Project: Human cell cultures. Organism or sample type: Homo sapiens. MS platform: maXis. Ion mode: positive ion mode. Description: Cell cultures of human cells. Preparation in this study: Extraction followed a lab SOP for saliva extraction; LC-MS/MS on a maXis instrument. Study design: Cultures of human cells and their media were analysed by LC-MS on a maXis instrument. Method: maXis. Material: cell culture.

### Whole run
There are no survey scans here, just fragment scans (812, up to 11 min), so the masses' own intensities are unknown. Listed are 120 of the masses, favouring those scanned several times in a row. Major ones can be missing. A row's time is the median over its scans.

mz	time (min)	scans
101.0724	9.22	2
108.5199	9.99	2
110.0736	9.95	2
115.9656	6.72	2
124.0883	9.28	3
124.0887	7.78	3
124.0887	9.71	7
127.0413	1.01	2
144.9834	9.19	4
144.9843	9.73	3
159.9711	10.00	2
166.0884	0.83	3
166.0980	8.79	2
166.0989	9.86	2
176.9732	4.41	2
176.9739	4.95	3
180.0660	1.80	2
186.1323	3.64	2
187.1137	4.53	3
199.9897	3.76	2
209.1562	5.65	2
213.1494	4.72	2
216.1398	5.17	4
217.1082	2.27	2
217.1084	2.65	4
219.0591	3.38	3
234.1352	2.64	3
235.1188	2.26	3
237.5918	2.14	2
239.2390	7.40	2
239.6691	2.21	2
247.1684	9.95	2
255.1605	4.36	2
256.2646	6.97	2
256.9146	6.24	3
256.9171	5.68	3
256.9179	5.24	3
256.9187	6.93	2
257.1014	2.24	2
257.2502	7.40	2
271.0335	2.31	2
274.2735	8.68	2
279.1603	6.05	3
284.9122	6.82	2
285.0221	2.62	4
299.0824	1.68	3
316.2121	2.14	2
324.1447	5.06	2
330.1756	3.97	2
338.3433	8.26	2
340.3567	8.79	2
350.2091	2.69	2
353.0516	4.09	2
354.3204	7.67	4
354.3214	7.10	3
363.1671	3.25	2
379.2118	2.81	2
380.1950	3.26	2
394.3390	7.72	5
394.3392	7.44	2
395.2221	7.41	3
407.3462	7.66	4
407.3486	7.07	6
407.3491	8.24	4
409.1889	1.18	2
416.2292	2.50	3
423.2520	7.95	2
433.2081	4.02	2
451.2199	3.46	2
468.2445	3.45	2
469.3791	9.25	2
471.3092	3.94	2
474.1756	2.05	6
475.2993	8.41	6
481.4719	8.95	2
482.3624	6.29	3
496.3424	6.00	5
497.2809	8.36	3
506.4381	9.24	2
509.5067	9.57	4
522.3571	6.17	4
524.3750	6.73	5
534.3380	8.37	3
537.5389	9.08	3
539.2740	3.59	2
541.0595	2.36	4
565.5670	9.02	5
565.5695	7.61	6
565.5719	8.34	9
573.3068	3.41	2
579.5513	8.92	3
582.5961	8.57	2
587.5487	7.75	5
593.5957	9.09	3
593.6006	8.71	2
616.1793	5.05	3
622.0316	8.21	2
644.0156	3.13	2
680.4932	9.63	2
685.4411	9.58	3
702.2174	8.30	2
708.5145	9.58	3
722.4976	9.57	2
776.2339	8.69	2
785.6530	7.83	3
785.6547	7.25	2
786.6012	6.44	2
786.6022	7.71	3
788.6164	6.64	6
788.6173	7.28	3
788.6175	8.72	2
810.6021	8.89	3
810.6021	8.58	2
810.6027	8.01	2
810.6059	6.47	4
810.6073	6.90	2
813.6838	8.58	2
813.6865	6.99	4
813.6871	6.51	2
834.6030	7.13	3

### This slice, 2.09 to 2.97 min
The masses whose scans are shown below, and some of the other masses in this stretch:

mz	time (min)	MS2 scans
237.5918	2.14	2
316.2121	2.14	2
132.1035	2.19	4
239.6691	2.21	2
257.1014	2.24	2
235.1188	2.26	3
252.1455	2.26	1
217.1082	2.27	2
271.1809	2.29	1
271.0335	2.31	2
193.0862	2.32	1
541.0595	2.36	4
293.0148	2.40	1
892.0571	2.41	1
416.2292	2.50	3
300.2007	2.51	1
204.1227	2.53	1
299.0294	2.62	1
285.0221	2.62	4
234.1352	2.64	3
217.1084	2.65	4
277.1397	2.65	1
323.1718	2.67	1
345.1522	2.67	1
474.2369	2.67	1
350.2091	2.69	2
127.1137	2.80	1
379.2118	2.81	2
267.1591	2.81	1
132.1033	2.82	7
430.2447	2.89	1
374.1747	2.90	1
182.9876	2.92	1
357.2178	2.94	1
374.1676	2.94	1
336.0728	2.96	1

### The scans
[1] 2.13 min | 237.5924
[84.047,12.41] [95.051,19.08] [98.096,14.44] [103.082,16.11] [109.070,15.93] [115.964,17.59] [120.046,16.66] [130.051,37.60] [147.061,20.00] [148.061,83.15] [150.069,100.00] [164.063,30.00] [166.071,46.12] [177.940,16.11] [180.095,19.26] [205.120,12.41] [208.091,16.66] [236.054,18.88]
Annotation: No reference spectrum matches. No formula scored well.

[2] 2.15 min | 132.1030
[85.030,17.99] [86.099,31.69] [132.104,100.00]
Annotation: Composition C6H14NO2+; not identified further. A better scan would help confirm this.

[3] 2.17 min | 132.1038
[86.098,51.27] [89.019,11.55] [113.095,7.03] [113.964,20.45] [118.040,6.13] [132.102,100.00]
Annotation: C6H14NO2+; most likely C6H13NO2 as [M+H]+. No structure assigned. Estimated probability 0.88. Likely class: Carboxylic acids and derivatives.
Chance of each structure for C6H13NO2 [M+H]+: 30% Leucine, CC(C)CC(N)C(=O)O | 4% Isoleucine, CCC(C)C(N)C(=O)O | 66% not listed

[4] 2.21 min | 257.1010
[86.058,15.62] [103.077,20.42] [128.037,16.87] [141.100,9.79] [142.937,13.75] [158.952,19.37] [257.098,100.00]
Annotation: Best ion formula, uncertain: C10H18NaO6+. Another ion of the same compound would help confirm this.

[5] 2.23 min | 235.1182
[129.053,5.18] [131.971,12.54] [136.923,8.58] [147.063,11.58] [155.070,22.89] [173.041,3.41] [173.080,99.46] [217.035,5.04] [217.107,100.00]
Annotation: Best ion formula, uncertain: C10H19O6+. Estimated probability 0.74.
Chance of each structure for C10H18O6 [M+H]+: 13% bis(2-hydroxyethyl) hexanedioate, O=C(CCCCC(=O)OCCO)OCCO | 11% 6-[2-(2-hydroxyethoxy)ethoxy]-6-oxohexanoic acid, O=C(O)CCCCC(=O)OCCOCCO | 76% not listed

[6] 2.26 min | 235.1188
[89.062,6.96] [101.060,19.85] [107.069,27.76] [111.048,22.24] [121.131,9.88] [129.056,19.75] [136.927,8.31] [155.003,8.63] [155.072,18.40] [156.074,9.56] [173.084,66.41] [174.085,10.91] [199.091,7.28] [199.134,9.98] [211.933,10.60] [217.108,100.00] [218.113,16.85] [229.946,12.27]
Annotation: C10H19O6+; most likely C10H18O6 as [M+H]+. No structure assigned. A better scan would help confirm this. Estimated probability 0.93.
Chance of each structure for C10H18O6 [M+H]+: 47% 6-[2-(2-hydroxyethoxy)ethoxy]-6-oxohexanoic acid, O=C(O)CCCCC(=O)OCCOCCO | 16% bis(2-hydroxyethyl) hexanedioate, O=C(CCCCC(=O)OCCO)OCCO | 37% not listed

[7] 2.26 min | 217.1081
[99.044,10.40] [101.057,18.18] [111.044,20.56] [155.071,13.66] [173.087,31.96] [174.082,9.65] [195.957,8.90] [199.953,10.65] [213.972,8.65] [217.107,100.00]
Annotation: Elutes with scan 6, and together they fit one molecule, C10H18O6, as [M+H]+ there and [M+H-H2O]+ here. Without that clue: Best ion formula, uncertain: C9H14N4NaO+.

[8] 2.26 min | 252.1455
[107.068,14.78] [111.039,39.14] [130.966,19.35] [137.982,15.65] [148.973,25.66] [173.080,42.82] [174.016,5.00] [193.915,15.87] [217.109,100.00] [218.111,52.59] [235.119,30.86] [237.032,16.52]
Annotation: Elutes with scan 6, and the two masses fit one molecule, C10H18O6, as [M+H]+ there and [M+NH4]+ here. So this ion is probably C10H22NO6+.

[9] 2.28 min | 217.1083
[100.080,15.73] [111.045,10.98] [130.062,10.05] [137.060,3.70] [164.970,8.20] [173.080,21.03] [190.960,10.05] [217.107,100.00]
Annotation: Elutes with scan 6, and the two masses fit one molecule, C10H18O6, as [M+H]+ there and [M+H-H2O]+ here. Going by this scan only: Tentatively Lactone G (AA-DEG), O=C1CCCCC(=O)OCCOCCO1 (C10H16O5, [M+H]+). A better scan would help confirm this. Estimated probability 0.63.
Chance of each structure: 63% Lactone G (AA-DEG), O=C1CCCCC(=O)OCCOCCO1 as [M+H]+ | 6% bis(2-hydroxyethyl) hexanedioate, O=C(CCCCC(=O)OCCO)OCCO as [M+H-H2O]+ | 5% 6-[2-(2-hydroxyethoxy)ethoxy]-6-oxohexanoic acid, O=C(O)CCCCC(=O)OCCOCCO as [M+H-H2O]+ | 26% not listed

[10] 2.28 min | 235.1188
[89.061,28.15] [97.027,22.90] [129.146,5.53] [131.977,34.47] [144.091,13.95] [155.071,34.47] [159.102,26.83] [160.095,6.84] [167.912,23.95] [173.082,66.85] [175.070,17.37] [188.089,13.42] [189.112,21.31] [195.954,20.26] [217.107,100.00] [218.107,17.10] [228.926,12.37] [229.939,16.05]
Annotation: Best ion formula, uncertain: C10H19O6+. Estimated probability 0.73.
Chance of each structure for C10H18O6 [M+H]+: 16% 6-[2-(2-hydroxyethoxy)ethoxy]-6-oxohexanoic acid, O=C(O)CCCCC(=O)OCCOCCO | 84% not listed

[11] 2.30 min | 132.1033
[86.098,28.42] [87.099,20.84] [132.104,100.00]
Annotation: C6H14NO2+; most likely C6H13NO2 as [M+H]+. No structure assigned. Estimated probability 0.89. Likely class: Carboxylic acids and derivatives. A better scan would help confirm this.
Chance of each structure for C6H13NO2 [M+H]+: 27% Leucine, CC(C)CC(N)C(=O)O | 3% Isoleucine, CCC(C)C(N)C(=O)O | 70% not listed

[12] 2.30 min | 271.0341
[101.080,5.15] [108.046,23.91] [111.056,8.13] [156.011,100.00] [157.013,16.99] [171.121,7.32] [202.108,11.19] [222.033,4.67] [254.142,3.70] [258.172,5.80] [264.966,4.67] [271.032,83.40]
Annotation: Likely sulfamethizole, Cc1nnc(NS(=O)(=O)c2ccc(N)cc2)s1 (C9H10N4O2S2, [M+H]+). Estimated probability 0.89. Likely class: Benzene and substituted derivatives.
Chance of each structure for C9H10N4O2S2 [M+H]+: 89% sulfamethizole, Cc1nnc(NS(=O)(=O)c2ccc(N)cc2)s1 | 11% not listed

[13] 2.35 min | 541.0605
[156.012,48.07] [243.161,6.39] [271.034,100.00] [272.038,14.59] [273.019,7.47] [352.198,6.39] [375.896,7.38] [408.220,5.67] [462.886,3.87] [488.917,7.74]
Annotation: Comes out with scan 12, and together they fit one molecule, C9H10N4O2S2, as [M+H]+ there and [2M+H]+ here. Going by this scan only: The ion at 271.034 would be the monomer if this is a proton-bound dimer. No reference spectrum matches. Ranked ion formulas (unconfirmed): C16H23NaO17P+, score 0.24.

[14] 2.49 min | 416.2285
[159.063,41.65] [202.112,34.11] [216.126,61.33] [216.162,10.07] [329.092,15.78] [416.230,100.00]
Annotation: Composition C20H34NO8+; not identified further. A better scan would help confirm this.

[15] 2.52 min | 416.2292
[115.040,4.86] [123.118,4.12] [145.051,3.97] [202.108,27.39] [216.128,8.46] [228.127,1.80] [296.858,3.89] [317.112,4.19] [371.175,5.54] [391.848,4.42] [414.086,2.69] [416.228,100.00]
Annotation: C20H34NO8+; most likely C20H33NO8 as [M+H]+. No structure assigned. A better scan would help confirm this. Estimated probability 0.88.
Chance of each structure for C20H33NO8 [M+H]+: 14% COC(=O)CCC(=O)OCCN1C(C)(C)CC(OC(=O)CCC(=O)O)CC1(C)C (in silico) | 86% not listed

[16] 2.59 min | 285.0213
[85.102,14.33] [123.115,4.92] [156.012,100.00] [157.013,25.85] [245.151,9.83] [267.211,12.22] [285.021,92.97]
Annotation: Tentatively Sulfaclozine, Nc1ccc(S(=O)(=O)Nc2cncc(Cl)n2)cc1 (C10H9ClN4O2S, [M+H]+). Estimated probability 0.61.
Chance of each structure for C10H9ClN4O2S [M+H]+: 61% Sulfaclozine, Nc1ccc(S(=O)(=O)Nc2cncc(Cl)n2)cc1 | 9% Sulfachloropyridazine, Nc1ccc(S(=O)(=O)Nc2ccc(Cl)nn2)cc1 | 30% not listed

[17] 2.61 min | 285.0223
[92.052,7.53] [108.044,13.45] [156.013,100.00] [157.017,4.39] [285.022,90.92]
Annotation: Likely Sulfachloropyridazine, Nc1ccc(S(=O)(=O)Nc2ccc(Cl)nn2)cc1 (C10H9ClN4O2S, [M+H]+). Estimated probability 0.89.
Chance of each structure for C10H9ClN4O2S [M+H]+: 89% Sulfachloropyridazine, Nc1ccc(S(=O)(=O)Nc2ccc(Cl)nn2)cc1 | 4% Sulfaclozine, Nc1ccc(S(=O)(=O)Nc2cncc(Cl)n2)cc1 | 7% not listed

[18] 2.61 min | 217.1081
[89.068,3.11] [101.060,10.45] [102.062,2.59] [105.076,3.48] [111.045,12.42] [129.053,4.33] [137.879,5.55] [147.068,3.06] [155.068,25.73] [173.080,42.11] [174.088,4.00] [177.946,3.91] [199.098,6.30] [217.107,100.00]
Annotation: Composition C10H17O5+; not identified further. Another ion of the same compound would help confirm this. Estimated probability 0.92.

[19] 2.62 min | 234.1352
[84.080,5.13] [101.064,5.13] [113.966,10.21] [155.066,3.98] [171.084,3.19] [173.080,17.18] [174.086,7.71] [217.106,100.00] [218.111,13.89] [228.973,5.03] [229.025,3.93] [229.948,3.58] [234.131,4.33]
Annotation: Tentatively Lactone G (AA-DEG), O=C1CCCCC(=O)OCCOCCO1 (C10H16O5, [M+NH4]+). A better scan would help confirm this. Estimated probability 0.60.
Chance of each structure for C10H16O5 [M+NH4]+: 60% Lactone G (AA-DEG), O=C1CCCCC(=O)OCCOCCO1 | 3% 6-(2-ethenoxyethoxy)-6-oxohexanoic acid, C=COCCOC(=O)CCCCC(=O)O | 37% not listed

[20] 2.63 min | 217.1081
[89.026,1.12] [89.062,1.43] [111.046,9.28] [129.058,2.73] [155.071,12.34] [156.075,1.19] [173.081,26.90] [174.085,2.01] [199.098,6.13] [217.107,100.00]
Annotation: Elutes with scan 19, and together they fit one molecule, C10H16O5, as [M+NH4]+ there and [M+H]+ here. So this ion is probably C10H17O5+.

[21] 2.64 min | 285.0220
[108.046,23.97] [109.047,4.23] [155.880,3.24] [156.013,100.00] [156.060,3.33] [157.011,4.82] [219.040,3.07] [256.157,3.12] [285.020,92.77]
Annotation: Likely Sulfachloropyridazine, Nc1ccc(S(=O)(=O)Nc2ccc(Cl)nn2)cc1 (C10H9ClN4O2S, [M+H]+). Estimated probability 0.89. Likely class: Benzene and substituted derivatives.
Chance of each structure for C10H9ClN4O2S [M+H]+: 89% Sulfachloropyridazine, Nc1ccc(S(=O)(=O)Nc2ccc(Cl)nn2)cc1 | 4% Sulfaclozine, Nc1ccc(S(=O)(=O)Nc2cncc(Cl)n2)cc1 | 7% not listed

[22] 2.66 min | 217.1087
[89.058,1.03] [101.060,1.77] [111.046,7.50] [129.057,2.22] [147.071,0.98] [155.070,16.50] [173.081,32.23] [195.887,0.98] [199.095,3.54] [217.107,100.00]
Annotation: Appears at about the same time as scan 19, and the two masses fit one molecule, C10H16O5, as [M+NH4]+ there and [M+H]+ here. The ion is then C10H17O5+.

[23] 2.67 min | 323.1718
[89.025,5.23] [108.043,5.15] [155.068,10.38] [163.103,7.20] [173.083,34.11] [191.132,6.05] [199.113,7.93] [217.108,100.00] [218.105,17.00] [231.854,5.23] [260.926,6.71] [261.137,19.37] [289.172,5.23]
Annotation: Tentatively bis[2-(2-hydroxyethoxy)ethyl] hexanedioate, O=C(CCCCC(=O)OCCOCCO)OCCOCCO (C14H26O8, [M+H]+). A better scan would help confirm this. Estimated probability 0.68.
Chance of each structure for C14H26O8 [M+H]+: 68% bis[2-(2-hydroxyethoxy)ethyl] hexanedioate, O=C(CCCCC(=O)OCCOCCO)OCCOCCO | 32% not listed

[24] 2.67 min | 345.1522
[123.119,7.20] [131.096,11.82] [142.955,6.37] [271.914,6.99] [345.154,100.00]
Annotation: Appears at about the same time as scan 23, and together they fit one molecule, C14H26O8, as [M+H]+ there and [M+Na]+ here. So this ion is probably C14H26NaO8+.

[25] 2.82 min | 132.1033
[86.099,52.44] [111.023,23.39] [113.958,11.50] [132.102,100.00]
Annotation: Composition C6H14NO2+; not identified further. A better scan would help confirm this.

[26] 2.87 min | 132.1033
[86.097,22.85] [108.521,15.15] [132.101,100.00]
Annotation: C6H14NO2+; most likely C6H13NO2 as [M+H]+. No structure assigned. Estimated probability 0.92. Likely class: Carboxylic acids and derivatives. A better scan would help confirm this.
Chance of each structure for C6H13NO2 [M+H]+: 44% Leucine, CC(C)CC(N)C(=O)O | 9% Isoleucine, CCC(C)C(N)C(=O)O | 47% not listed

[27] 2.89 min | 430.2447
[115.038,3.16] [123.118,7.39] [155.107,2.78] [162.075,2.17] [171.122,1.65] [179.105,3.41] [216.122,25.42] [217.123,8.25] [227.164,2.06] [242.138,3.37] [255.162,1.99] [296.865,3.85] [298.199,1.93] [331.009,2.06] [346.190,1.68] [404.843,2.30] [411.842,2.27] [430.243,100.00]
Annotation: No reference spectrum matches. Ranked ion formulas (unconfirmed): C21H36NO8+, score 0.32.

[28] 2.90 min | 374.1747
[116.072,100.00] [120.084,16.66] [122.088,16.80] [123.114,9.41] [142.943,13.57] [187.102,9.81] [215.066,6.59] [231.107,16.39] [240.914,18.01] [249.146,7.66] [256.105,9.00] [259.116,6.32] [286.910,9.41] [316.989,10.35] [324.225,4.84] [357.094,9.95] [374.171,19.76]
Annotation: Tentatively O=C1CCC(C(=O)NC(Cc2ccccc2)C(=O)N2CCCC2C(=O)O)N1 or a related isomer (C19H23N3O5, [M+H]+). A better scan would help confirm this. Estimated probability 0.55.

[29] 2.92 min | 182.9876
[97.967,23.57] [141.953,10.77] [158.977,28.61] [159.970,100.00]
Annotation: Reads as inorganic or metal-containing ion. A better scan would help confirm this. Estimated probability 0.78.

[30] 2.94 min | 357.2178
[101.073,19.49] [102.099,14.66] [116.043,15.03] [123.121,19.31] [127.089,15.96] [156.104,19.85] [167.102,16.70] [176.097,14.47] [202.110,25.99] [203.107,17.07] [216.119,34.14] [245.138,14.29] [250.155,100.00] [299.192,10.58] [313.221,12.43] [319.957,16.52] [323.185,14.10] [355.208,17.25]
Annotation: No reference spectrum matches. No formula scored well.

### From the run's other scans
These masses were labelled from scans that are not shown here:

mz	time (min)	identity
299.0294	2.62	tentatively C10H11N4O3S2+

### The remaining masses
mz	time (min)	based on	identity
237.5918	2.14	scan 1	unknown
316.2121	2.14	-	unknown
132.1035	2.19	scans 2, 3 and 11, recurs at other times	probably C6H13NO2 [M+H]+ (perhaps background, or a peak's tail)
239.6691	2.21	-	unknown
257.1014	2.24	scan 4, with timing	probably [M+Na]+ of the molecule that gives 235.1188 (C10H18O6)
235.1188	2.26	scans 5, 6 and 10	probably C10H18O6 [M+H]+
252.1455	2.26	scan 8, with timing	probably [M+NH4]+ of the molecule that gives 235.1188 (C10H18O6)
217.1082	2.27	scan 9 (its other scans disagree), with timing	tentatively Lactone G (AA-DEG), C10H16O5 [M+H]+, usually a lab contaminant, though it may just be [M+H-H2O]+ of the molecule that gives 235.1188 (C10H18O6)
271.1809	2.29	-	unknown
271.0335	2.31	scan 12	likely sulfamethizole, C9H10N4O2S2 [M+H]+, often an added standard
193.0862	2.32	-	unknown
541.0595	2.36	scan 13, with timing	probably [2M+H]+ of the molecule that gives 271.0335 (likely sulfamethizole), often an added standard
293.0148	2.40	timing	probably [M+Na]+ of the molecule that gives 271.0335 (likely sulfamethizole), often an added standard
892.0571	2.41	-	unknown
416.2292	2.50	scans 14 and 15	probably C20H33NO8 [M+H]+
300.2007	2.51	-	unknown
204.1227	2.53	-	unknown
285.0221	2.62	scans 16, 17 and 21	likely Sulfachloropyridazine, C10H9ClN4O2S [M+H]+, often an added standard
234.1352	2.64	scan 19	tentatively Lactone G (AA-DEG), C10H16O5 [M+NH4]+, usually a lab contaminant
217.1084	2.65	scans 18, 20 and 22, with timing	probably [M+H]+ of the molecule that gives 234.1352 (tentatively Lactone G (AA-DEG)), usually a lab contaminant
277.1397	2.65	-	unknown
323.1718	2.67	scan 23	tentatively bis[2-(2-hydroxyethoxy)ethyl] hexanedioate, C14H26O8 [M+H]+, usually a lab contaminant
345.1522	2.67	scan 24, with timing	probably [M+Na]+ of the molecule that gives 323.1718 (tentatively bis[2-(2-hydroxyethoxy)ethyl] hexanedioate), usually a lab contaminant
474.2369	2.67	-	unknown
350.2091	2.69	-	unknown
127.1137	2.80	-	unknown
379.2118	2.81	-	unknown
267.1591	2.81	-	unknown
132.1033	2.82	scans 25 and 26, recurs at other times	probably C6H13NO2 [M+H]+ (perhaps background, or a peak's tail)
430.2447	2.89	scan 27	unknown
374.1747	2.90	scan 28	tentatively O=C1CCC(C(=O)NC(Cc2ccccc2)C(=O)N2CCCC2C(=O)O)N1 or an isomer, C19H23N3O5 [M+H]+
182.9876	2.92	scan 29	probably an inorganic or metal-containing ion
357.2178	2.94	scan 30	unknown
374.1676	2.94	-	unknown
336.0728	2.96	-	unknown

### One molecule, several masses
- At 2.26 min, 3 masses probably come from one molecule, C10H18O6: 235.1188 [M+H]+, 257.1014 [M+Na]+ and 252.1455 [M+NH4]+.
- At 2.31 min, 3 masses probably come from one molecule, likely sulfamethizole (C9H10N4O2S2), often an added standard: 271.0335 [M+H]+, 293.0148 [M+Na]+ and 541.0595 [2M+H]+.
- At 2.64 min, 2 masses probably come from one molecule, tentatively Lactone G (AA-DEG) (C10H16O5), usually a lab contaminant: 234.1352 [M+NH4]+ and 217.1084 [M+H]+.
- At 2.67 min, 2 masses probably come from one molecule, tentatively bis[2-(2-hydroxyethoxy)ethyl] hexanedioate (C14H26O8), usually a lab contaminant: 323.1718 [M+H]+ and 345.1522 [M+Na]+.